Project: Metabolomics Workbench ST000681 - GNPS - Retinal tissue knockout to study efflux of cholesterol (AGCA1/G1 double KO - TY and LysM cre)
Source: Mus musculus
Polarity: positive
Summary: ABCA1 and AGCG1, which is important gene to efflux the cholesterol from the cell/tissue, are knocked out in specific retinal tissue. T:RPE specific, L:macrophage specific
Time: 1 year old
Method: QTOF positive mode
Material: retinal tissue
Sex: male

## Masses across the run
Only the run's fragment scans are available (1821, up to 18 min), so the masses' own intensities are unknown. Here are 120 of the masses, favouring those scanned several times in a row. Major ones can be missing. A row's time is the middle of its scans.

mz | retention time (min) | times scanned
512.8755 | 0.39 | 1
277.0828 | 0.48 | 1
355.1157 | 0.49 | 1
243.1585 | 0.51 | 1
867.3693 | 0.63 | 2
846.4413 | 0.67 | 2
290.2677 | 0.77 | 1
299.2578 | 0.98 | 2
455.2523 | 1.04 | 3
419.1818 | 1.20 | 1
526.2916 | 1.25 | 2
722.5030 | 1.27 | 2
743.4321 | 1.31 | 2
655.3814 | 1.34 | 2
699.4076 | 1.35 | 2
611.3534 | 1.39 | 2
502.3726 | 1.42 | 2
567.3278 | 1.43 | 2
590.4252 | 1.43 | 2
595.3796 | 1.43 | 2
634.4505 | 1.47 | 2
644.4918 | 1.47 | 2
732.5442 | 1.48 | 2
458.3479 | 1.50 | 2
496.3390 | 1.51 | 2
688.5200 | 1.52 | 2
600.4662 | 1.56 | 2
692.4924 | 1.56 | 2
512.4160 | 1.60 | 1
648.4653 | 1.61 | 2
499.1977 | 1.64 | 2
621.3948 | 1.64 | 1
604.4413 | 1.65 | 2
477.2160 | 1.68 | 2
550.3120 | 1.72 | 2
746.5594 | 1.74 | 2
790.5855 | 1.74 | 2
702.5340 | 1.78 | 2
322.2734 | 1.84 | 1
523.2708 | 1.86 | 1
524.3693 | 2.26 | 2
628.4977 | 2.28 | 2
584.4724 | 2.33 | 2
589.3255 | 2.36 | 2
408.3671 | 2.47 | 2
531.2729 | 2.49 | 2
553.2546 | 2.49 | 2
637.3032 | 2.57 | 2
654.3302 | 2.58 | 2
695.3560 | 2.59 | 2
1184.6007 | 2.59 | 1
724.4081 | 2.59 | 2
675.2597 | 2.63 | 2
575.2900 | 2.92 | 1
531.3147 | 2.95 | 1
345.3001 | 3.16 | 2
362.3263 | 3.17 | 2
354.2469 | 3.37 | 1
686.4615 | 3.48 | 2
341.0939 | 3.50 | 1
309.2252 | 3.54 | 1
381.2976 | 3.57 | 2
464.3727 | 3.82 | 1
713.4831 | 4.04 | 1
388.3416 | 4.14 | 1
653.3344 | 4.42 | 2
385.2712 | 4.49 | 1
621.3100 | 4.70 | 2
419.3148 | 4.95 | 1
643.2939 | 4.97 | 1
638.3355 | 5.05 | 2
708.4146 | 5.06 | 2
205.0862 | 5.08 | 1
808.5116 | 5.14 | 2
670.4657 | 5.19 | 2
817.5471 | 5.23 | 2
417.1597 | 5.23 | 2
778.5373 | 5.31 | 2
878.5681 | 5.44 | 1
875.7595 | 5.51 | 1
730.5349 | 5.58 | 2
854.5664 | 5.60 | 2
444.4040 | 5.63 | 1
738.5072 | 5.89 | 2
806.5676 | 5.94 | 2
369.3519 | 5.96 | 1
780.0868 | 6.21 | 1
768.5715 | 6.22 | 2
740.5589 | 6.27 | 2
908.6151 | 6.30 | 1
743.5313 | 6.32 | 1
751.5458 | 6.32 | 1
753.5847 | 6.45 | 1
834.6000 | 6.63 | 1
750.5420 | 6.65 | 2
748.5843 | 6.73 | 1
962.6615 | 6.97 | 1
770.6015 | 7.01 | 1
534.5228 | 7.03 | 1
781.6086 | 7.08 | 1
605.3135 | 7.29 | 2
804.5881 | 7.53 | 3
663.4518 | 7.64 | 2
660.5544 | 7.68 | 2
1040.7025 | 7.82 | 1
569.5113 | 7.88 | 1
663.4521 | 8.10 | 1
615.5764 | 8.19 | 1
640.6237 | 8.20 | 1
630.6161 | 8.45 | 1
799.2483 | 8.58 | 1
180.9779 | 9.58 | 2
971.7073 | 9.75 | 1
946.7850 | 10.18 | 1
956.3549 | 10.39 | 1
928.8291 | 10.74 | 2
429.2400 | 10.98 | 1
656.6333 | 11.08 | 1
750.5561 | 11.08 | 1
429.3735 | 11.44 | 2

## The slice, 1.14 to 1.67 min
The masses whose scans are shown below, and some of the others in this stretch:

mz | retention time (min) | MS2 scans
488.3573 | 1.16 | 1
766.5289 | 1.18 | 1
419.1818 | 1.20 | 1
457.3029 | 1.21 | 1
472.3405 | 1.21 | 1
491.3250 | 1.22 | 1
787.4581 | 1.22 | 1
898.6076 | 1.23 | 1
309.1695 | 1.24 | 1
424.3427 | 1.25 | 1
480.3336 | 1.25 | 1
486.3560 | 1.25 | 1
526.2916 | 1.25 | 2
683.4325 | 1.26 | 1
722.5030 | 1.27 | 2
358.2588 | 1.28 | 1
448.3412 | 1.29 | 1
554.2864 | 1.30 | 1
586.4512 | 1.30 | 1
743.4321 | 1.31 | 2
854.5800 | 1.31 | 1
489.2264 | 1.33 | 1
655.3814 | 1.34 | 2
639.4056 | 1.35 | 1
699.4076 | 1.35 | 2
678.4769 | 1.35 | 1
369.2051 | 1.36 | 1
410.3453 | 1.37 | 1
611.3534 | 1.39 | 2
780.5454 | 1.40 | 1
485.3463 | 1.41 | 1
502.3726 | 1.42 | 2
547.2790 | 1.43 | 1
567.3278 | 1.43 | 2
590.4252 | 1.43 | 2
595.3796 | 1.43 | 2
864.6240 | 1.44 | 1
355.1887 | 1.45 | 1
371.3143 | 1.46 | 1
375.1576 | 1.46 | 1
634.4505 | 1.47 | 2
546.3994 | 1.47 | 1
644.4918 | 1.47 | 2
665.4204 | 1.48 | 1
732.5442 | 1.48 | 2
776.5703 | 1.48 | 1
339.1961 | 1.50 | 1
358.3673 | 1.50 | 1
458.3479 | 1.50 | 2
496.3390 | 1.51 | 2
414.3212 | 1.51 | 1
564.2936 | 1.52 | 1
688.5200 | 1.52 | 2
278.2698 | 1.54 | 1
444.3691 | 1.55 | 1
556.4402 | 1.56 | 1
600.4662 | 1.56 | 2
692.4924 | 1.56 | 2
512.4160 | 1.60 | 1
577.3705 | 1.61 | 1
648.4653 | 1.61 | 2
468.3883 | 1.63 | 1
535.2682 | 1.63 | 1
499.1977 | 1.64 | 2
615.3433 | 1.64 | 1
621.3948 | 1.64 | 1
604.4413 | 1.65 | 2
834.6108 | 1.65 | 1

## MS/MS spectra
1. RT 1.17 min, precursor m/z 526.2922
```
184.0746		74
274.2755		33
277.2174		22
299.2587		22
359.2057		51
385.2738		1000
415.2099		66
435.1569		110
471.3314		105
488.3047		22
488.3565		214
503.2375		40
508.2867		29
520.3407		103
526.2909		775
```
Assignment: Mass differences fit C2H8NO4P to 385.2738. The ion is C27H45NO7P+. This scan alone may not settle the call. Confidence 0.95.

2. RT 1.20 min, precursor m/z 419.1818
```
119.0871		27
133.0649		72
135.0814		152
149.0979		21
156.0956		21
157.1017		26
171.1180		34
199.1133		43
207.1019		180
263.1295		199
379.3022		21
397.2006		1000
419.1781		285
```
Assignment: Fragments: 263.1295 C15H19O4+, 207.1019 C12H15O3+, 135.0814 C9H11O+. Ion formula probably C24H28NaO5+. Much of the strong signal is not assigned to this ion.

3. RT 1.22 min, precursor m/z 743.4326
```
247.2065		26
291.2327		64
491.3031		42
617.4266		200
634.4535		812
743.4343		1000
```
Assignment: Ion formula probably C37H68KO12+. This ion alone may not settle the call.

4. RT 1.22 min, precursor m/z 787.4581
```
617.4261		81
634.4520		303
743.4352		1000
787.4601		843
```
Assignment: Ion formula probably C39H72KO13+. This ion alone may not settle the call. Confidence 0.67.

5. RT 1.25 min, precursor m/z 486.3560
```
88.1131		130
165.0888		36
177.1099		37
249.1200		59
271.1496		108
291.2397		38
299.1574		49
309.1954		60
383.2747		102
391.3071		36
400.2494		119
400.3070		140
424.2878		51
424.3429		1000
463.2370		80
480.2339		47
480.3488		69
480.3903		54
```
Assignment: Fragments: 424.2878 C27H38NO3+, 400.2494 C24H34NO4+, 383.2747 C29H35+, 88.1131 C5H14N+. Ion formula probably C30H48NO4+.

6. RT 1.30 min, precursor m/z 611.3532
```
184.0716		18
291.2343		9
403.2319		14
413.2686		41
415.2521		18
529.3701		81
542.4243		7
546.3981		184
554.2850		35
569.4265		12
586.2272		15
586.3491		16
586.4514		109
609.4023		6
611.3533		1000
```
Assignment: Ion formula probably C31H56KO9+. This ion alone may not settle the call.

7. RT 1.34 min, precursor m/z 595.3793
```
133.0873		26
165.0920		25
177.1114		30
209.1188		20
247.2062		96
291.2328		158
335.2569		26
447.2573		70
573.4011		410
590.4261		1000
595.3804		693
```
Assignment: The ion is C31H56NaO9+. This ion alone may not settle the call. Much of the strong signal is not assigned to this ion.

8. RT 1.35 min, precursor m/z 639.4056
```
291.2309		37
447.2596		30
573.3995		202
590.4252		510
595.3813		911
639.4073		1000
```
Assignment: Tentatively Nonoxynol-9, CCCCCCCCCc1ccc(OCCOCCOCCOCCOCCOCCOCCOCCOCCO)cc1 (C33H60O10, [M+Na]+). This ion alone may not settle the call. Confidence 0.60.

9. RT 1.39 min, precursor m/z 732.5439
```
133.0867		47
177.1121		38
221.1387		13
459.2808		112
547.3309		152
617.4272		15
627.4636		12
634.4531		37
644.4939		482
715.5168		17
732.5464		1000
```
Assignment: Fragment formulas: 547.3309 C24H51O13+, 459.2808 C20H43O11+. Ion formula probably C36H78NO13+.

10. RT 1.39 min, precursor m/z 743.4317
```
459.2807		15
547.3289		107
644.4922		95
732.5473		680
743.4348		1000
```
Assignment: Ion formula probably C37H68KO12+. This ion alone may not settle the call.

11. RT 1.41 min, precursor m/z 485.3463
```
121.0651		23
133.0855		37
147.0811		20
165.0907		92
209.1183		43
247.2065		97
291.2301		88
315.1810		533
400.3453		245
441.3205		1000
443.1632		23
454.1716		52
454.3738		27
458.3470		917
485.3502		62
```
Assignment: Ion formula probably C27H49O7+. This ion alone may not settle the call. Confidence 0.86.

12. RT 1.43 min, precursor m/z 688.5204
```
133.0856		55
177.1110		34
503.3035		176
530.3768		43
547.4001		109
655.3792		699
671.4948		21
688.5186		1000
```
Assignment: Ion formula probably C34H74NO12+. This scan alone may not settle the call.

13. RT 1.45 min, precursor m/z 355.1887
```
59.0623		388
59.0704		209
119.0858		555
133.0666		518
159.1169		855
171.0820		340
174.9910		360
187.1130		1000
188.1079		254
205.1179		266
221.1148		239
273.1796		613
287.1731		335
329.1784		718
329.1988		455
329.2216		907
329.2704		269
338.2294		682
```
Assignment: Fragments with one fitting formula: 159.1169 C12H15+, 119.0858 C9H11+. No confident formula. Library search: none.

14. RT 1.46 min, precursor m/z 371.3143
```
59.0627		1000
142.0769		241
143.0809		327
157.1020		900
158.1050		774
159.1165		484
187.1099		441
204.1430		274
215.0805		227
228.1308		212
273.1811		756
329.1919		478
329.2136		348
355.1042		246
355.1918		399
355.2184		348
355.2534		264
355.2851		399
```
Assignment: Ion formula probably C22H43O4+. The call may need more than this one scan. Much of the strong signal is not assigned to this ion.

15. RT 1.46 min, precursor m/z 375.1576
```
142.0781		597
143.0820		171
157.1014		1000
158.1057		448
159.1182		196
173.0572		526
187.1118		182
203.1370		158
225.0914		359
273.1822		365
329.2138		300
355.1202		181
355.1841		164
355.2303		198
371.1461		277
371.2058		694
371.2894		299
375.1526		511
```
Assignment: Fragments with one fitting formula: 159.1182 C12H15+, 157.1014 C12H13+. No confident formula. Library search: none.

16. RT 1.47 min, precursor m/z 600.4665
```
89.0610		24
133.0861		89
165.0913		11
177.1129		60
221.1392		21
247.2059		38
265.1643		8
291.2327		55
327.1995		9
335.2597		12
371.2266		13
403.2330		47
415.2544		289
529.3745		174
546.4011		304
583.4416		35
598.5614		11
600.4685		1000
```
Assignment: Mass differences fit NH3 to 583.4416. The ion is C30H66NO10+. Confidence 1.00.

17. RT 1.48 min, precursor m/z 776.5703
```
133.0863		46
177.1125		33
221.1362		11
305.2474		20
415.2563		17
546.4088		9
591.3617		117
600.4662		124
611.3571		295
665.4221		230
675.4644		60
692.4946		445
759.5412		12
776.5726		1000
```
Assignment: Ion formula probably C38H82NO14+. The call may need more than this one scan.

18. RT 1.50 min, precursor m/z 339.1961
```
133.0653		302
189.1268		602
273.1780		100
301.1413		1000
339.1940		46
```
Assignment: Ion formula probably C22H27O3+. This scan alone may not settle the call. Much of the strong signal is not assigned to this ion.

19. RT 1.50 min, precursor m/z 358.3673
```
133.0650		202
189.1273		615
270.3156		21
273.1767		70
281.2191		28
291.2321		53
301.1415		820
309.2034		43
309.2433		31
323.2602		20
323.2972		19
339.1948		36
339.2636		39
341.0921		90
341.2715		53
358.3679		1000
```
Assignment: Ion formula probably C22H48NO2+.

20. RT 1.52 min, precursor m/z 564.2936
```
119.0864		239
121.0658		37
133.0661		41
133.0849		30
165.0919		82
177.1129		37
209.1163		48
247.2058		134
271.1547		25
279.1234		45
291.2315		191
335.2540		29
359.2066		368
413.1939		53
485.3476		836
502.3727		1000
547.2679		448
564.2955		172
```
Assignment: Mass differences fit NH3 to 547.2679. Fragments with one fitting formula: 119.0864 C9H11+. No confident formula. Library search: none.

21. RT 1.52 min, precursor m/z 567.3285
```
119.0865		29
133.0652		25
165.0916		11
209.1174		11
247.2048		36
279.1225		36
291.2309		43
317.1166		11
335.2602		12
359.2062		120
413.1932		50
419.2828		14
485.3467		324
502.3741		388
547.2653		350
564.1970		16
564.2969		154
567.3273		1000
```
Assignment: Ion formula probably C29H52KO8+. This ion alone may not settle the call.

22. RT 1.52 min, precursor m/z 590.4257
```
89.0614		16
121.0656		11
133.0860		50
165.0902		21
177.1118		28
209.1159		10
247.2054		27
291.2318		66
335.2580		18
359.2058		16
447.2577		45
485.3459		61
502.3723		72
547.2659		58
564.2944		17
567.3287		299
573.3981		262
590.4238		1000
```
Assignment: Ion formula probably C31H60NO9+. This scan alone may not settle the call. Confidence 0.80.

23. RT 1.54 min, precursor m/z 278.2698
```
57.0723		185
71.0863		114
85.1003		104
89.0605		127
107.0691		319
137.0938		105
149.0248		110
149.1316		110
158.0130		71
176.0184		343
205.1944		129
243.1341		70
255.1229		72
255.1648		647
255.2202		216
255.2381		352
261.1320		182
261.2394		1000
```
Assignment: Fragments with one fitting formula: 71.0863 C5H11+. No confident formula. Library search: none.

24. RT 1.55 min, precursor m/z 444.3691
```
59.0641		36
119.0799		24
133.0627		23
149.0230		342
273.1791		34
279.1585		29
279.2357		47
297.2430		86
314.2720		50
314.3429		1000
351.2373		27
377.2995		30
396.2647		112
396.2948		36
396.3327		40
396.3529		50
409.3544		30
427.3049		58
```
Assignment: Ion formula probably C25H50NO5+. May be an in-source fragment. Confidence 0.61.

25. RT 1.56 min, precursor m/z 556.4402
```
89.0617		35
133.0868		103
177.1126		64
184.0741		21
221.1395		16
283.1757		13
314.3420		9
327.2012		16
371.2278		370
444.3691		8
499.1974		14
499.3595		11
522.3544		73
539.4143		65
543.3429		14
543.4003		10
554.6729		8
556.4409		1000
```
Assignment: Mass differences fit NH3 to 539.4143. Assigned ions: 371.2278 C16H35O9+, 133.0868 C6H13O3+. [M+NH4]+ of C28H58O9; probably Octaethylene glycol monododecyl ether, CCCCCCCCCCCCOCCOCCOCCOCCOCCOCCOCCOCCO or a near isomer. Confidence 0.70. Likely class: Organooxygen compounds.

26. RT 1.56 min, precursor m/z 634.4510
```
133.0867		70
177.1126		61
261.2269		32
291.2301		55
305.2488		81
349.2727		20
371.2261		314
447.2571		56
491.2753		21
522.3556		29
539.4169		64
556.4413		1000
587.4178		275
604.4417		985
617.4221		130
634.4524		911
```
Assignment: Mass differences fit CH2O to 604.4417. Ion formula probably C33H64NO10+. This scan alone may not settle the call.

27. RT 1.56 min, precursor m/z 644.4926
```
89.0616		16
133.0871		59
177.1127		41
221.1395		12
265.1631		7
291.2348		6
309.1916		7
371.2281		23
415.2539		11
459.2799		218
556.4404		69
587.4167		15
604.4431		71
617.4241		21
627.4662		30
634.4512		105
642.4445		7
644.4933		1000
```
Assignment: Ion C32H70NO11+, likely [M+NH4]+ of C32H66O11; structure open. Confidence 0.89.
Chance of each structure for C32H66O11 [M+NH4]+:
  CCCCCCCCCCCCOCCOCCOCCOCCOCCOCCOCCOCCOCCOCCO 35%
  CCCCCCCCCCC(C)OCCOCCOCCOCCOCCOCCOCCOCCOCCOCCO (in silico) 3%
  something else 62%

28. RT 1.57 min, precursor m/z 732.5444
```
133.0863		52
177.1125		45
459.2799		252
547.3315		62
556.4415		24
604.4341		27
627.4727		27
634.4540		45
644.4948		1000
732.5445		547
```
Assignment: Ion formula probably C36H78NO13+.

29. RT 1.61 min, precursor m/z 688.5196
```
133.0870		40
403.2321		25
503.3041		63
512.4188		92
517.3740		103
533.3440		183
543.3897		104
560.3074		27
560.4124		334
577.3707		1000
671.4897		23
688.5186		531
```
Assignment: Ion formula probably C34H74NO12+. This scan alone may not settle the call. Much of the strong signal is not assigned to this ion.

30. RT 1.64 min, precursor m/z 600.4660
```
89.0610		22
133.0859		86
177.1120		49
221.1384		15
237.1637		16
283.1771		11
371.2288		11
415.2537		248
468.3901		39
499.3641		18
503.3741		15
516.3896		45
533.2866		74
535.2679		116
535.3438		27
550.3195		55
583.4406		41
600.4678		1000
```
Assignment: Mass differences fit NH3 to 583.4406. Fragment formulas: 583.4406 C30H63O10+, 516.3896 C28H54NO7+, 415.2537 C18H39O10+, 237.1637 C18H21+, 177.1120 C8H17O4+, 133.0859 C6H13O3+. [M+NH4]+ of C30H62O10; a weak lead is Polidocanol, CCCCCCCCCCCCOCCOCCOCCOCCOCCOCCOCCOCCOCCO or something close to it. Confidence 0.58.

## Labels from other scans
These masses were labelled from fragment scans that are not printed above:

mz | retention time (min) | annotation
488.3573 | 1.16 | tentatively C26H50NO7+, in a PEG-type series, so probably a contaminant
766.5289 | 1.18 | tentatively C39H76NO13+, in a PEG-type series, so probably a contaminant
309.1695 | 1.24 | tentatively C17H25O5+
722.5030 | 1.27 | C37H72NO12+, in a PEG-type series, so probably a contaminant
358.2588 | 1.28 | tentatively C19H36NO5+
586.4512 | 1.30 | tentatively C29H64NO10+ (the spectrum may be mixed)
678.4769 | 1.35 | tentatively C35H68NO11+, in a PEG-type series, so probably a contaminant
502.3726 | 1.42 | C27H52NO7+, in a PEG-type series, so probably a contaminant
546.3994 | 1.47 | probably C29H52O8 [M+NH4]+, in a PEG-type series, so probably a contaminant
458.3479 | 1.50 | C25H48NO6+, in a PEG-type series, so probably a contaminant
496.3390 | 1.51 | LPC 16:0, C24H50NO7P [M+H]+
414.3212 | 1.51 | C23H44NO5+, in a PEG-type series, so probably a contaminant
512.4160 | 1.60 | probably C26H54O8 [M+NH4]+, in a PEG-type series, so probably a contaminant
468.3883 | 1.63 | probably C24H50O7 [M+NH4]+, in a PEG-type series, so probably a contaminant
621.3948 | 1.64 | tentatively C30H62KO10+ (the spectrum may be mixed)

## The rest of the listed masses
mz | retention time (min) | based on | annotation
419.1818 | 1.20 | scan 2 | tentatively C24H28NaO5+ (the spectrum may be mixed)
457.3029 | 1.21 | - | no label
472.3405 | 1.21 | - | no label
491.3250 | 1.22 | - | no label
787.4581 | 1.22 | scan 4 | tentatively C39H72KO13+, in a PEG-type series, so probably a contaminant
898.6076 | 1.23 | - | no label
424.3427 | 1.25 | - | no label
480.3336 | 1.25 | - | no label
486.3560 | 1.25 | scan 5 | tentatively C30H48NO4+
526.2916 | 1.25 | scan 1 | probably C27H45NO7P+
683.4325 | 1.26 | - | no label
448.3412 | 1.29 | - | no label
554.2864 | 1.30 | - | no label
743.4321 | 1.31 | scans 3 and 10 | tentatively C37H68KO12+, in a PEG-type series, so probably a contaminant
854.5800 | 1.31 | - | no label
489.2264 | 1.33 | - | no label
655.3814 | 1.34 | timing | probably [M+K]+ of the molecule that gives 639.4056 (tentatively Nonoxynol-9), usually a lab contaminant
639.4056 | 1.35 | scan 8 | tentatively Nonoxynol-9, C33H60O10 [M+Na]+, usually a lab contaminant
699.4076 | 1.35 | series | likely a PEG-type polymer or detergent, one of a series 44.026 Da apart in neutral mass
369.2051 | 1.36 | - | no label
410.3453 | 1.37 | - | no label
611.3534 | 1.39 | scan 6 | tentatively C31H56KO9+, in a PEG-type series, so probably a contaminant
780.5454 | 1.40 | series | likely a PEG-type polymer or detergent, one of a series 44.026 Da apart in neutral mass
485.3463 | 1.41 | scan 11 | tentatively C27H49O7+
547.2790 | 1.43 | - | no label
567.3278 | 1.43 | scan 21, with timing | probably [M+K]+ of the molecule that gives 546.3994 (C29H52O8), in a PEG-type series, so probably a contaminant
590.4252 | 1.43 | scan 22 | tentatively C31H60NO9+, in a PEG-type series, so probably a contaminant
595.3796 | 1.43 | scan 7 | probably C31H56NaO9+ (the spectrum may be mixed)
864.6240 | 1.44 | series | likely a PEG-type polymer or detergent, one of a series 44.026 Da apart in neutral mass
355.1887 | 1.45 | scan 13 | no label
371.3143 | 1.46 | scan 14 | tentatively C22H43O4+ (the spectrum may be mixed)
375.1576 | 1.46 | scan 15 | no label
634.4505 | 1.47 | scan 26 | tentatively C33H64NO10+, in a PEG-type series, so probably a contaminant
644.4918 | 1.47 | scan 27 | probably C32H66O11 [M+NH4]+, in a PEG-type series, so probably a contaminant
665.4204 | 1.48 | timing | probably [M+K]+ of the molecule that gives 644.4918 (C32H66O11), in a PEG-type series, so probably a contaminant
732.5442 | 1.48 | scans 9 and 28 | tentatively C36H78NO13+, in a PEG-type series, so probably a contaminant
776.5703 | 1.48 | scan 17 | tentatively C38H82NO14+, in a PEG-type series, so probably a contaminant
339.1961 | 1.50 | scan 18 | tentatively C22H27O3+ (the spectrum may be mixed)
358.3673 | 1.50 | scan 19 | tentatively C22H48NO2+
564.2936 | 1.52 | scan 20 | no label
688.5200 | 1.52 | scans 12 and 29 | tentatively C34H74NO12+, in a PEG-type series, so probably a contaminant
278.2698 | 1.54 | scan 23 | no label
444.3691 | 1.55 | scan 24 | tentatively C25H50NO5+
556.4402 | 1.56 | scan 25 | likely Octaethylene glycol monododecyl ether or an isomer, C28H58O9 [M+NH4]+, usually a lab contaminant
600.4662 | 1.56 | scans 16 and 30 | tentatively Polidocanol or an isomer, C30H62O10 [M+NH4]+, usually a lab contaminant
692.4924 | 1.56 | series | likely a PEG-type polymer or detergent, one of a series 44.026 Da apart in neutral mass
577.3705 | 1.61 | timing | probably [M+K]+ of the molecule that gives 556.4402 (likely Octaethylene glycol monododecyl ether or an isomer), usually a lab contaminant
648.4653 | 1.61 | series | likely a PEG-type polymer or detergent, one of a series 44.026 Da apart in neutral mass
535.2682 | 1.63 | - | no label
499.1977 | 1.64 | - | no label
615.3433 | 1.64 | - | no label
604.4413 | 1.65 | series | likely a PEG-type polymer or detergent, one of a series 44.026 Da apart in neutral mass
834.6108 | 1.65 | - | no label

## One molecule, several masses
- At 1.35 min, 2 masses probably come from one molecule, tentatively Nonoxynol-9 (C33H60O10), usually a lab contaminant: 639.4056 [M+Na]+ and 655.3814 [M+K]+.
- At 1.47 min, 2 masses probably come from one molecule, C29H52O8, in a PEG-type series, so probably a contaminant: 546.3994 [M+NH4]+ and 567.3278 [M+K]+.
- At 1.47 min, 2 masses probably come from one molecule, C32H66O11, in a PEG-type series, so probably a contaminant: 644.4918 [M+NH4]+ and 665.4204 [M+K]+.
- At 1.56 min, 2 masses probably come from one molecule, likely Octaethylene glycol monododecyl ether or an isomer (C28H58O9), usually a lab contaminant: 556.4402 [M+NH4]+ and 577.3705 [M+K]+.